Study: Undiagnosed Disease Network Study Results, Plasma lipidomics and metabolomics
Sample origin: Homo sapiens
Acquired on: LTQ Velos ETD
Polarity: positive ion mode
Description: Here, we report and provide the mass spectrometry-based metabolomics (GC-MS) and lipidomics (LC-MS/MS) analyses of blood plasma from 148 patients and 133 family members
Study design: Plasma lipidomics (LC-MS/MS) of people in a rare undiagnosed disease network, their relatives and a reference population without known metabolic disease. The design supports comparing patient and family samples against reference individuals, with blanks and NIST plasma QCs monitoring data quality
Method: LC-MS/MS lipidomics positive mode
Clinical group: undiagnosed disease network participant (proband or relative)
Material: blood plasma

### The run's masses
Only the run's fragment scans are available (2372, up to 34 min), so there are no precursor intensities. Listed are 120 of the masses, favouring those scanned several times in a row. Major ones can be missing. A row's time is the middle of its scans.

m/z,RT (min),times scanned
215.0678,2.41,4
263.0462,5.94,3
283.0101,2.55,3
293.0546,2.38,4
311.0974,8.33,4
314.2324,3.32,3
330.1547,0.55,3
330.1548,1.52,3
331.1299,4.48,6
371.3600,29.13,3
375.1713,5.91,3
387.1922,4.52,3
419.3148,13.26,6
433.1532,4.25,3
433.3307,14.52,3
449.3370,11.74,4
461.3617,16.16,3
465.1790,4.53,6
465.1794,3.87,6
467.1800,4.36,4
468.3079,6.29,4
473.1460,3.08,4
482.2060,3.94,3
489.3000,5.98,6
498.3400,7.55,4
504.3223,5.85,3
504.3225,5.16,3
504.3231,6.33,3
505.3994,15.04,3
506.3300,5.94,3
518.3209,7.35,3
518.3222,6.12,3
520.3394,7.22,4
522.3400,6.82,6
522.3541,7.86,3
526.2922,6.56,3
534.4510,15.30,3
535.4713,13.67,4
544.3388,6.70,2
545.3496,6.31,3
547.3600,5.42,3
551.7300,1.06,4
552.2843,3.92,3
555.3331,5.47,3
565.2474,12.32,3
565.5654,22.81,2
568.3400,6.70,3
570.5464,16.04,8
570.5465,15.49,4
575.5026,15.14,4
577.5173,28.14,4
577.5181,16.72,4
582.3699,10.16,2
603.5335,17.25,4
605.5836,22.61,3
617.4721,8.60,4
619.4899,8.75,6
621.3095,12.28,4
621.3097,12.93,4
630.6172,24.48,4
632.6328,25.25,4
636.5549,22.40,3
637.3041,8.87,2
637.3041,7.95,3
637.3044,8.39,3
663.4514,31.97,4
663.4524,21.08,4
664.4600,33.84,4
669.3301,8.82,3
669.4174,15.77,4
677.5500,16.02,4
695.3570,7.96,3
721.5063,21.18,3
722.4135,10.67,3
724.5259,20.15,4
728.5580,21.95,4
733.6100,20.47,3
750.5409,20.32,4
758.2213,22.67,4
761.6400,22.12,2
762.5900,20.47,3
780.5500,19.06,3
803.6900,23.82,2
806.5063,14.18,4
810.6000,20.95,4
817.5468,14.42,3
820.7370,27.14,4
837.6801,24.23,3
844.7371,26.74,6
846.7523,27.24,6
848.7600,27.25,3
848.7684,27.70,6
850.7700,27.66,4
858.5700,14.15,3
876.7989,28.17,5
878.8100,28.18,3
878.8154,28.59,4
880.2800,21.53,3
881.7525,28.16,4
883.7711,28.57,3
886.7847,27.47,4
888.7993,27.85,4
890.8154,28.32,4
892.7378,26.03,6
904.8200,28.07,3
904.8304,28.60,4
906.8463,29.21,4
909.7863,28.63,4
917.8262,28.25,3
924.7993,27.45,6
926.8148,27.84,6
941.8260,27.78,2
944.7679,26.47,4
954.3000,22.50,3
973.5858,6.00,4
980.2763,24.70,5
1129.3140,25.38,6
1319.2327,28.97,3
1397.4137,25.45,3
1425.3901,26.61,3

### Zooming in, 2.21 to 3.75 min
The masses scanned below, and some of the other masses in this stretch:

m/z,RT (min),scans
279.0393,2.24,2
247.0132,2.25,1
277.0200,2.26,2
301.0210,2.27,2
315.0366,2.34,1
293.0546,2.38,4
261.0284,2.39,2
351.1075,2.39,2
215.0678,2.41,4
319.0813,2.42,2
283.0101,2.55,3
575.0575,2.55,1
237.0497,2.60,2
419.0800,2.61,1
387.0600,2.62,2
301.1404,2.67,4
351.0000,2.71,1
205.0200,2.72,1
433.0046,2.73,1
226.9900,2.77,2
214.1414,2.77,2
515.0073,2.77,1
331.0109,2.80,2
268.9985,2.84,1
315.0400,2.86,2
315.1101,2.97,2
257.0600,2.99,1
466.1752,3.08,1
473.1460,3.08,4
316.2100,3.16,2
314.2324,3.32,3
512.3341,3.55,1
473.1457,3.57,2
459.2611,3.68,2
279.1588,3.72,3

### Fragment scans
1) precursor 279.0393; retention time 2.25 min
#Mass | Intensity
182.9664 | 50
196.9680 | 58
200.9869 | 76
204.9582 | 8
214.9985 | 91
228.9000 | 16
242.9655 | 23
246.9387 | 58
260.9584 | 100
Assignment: Reads as inorganic or metal-containing ion.

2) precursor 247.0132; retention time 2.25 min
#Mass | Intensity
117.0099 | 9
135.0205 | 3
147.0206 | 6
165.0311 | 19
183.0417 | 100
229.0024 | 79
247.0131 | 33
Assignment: Likely formula C5H12O7P2 ([M+H]+, ion C5H13O7P2+).

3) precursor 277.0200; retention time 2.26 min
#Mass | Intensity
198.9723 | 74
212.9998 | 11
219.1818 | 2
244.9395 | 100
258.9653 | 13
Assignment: Reads as inorganic or metal-containing ion.

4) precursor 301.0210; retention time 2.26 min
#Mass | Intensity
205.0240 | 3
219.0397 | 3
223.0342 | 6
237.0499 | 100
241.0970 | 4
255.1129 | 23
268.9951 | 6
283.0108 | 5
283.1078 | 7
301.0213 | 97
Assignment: Candidate ion formulas, none certain: C11H10ClN2O6+, score 0.15.

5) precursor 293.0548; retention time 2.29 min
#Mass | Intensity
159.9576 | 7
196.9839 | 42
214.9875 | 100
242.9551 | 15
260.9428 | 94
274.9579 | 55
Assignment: Reads as inorganic or metal-containing ion.

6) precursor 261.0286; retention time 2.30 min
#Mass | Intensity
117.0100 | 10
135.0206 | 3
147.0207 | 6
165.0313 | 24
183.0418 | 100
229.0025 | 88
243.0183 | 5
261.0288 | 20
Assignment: Reads as metal adduct ion.

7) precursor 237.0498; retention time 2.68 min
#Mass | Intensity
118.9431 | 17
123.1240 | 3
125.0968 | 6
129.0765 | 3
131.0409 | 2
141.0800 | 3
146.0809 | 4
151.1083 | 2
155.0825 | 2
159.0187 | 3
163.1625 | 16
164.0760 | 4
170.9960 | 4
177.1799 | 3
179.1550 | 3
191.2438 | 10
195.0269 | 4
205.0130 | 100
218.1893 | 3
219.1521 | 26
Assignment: Candidate ion formulas, none certain: C10H9N2O5+, score 0.09.

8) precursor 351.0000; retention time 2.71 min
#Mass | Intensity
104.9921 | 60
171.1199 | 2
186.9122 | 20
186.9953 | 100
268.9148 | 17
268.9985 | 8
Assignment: Reads as salt cluster ion (C8H12O8Na5+).

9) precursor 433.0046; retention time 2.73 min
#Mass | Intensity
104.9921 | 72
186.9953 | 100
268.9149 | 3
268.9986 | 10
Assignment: Reads as salt cluster ion (C10H15O10Na6+).

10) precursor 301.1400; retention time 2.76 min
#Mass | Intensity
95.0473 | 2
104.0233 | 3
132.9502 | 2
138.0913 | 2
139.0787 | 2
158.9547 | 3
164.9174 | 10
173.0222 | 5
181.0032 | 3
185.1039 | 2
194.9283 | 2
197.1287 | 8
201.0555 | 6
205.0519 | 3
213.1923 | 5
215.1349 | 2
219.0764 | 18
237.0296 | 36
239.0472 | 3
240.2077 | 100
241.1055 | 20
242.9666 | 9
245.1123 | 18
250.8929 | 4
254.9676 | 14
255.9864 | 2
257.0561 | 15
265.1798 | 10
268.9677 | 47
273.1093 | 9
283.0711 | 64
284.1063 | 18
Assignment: Best ion formula, uncertain: C16H22NaO4+. This scan alone may not settle the call. Some main peaks are unassigned, so the spectrum may be mixed.

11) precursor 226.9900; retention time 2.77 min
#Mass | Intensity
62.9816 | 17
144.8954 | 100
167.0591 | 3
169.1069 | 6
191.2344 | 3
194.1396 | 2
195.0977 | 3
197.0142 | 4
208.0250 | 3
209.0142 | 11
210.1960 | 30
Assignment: Reads as inorganic or metal-containing ion. This scan alone may not settle the call.

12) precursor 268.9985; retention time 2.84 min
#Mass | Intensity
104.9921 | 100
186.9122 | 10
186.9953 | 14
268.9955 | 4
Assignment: Best ion formula, uncertain: C10H7Cl2N4O+. This scan alone may not settle the call. Some main peaks are unassigned, so the spectrum may be mixed.

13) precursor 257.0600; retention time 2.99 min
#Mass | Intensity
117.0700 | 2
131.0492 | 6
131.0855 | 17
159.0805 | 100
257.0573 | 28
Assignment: Candidate ion formulas, none certain: C12H15Cl2N2+, score 0.87; C13H14NaO2S+, score 0.09. If right, neutral C12H14Cl2N2, [M+H]+.

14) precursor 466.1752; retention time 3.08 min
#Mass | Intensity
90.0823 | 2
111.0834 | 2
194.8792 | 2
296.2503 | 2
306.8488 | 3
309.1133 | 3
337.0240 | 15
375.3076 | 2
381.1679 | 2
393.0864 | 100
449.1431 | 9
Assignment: Candidate ion formulas, none certain: C28H24N3O4+, score 0.20.

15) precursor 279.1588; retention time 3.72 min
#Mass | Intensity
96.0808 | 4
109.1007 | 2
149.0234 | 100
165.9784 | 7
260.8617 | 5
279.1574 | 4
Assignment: Likely formula C16H22O4 ([M+H]+, ion C16H23O4+). Class: Benzene and substituted derivatives.
Annotated peaks:
- 279.1574 precursor
- 149.0234 C8H5O3+
Possible structures for C16H22O4 [M+H]+ (probability):
- Dibutyl phthalate, CCCCOC(=O)c1ccccc1C(=O)OCCCC 0.46
- Diisobutyl phthalate, CC(C)COC(=O)c1ccccc1C(=O)OCC(C)C 0.06
- Octyl hydrogen phthalate, CCCCCCCCOC(=O)c1ccccc1C(=O)O 0.04
- none of these 0.44

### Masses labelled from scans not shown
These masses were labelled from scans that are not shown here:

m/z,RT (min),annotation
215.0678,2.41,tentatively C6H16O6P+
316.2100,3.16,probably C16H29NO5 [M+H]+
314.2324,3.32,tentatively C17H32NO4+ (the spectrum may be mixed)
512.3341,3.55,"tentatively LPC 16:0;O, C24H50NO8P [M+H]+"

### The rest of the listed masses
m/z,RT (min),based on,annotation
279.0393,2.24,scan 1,probably an inorganic or metal-containing ion
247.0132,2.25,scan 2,probably C5H12O7P2 [M+H]+
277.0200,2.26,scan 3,probably an inorganic or metal-containing ion
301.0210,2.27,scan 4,not assigned
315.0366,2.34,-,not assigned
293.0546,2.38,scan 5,probably an inorganic or metal-containing ion
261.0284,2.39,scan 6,probably a metal adduct ion
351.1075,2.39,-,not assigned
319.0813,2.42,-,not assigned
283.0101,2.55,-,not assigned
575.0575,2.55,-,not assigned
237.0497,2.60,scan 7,not assigned
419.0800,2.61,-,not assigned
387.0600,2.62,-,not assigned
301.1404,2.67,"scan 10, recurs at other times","tentatively C16H22NaO4+ (the spectrum may be mixed) (perhaps background, or a peak's tail)"
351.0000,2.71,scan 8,probably a salt cluster ion
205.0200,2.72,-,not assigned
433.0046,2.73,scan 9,probably a salt cluster ion
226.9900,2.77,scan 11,probably an inorganic or metal-containing ion
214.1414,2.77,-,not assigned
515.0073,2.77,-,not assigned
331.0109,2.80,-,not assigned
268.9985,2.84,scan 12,tentatively C10H7Cl2N4O+ (the spectrum may be mixed)
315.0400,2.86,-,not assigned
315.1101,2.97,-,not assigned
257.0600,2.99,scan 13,not assigned
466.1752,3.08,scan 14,not assigned
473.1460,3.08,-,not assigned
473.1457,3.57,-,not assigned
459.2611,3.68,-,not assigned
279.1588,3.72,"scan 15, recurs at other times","probably C16H22O4 [M+H]+ (perhaps background, or a peak's tail)"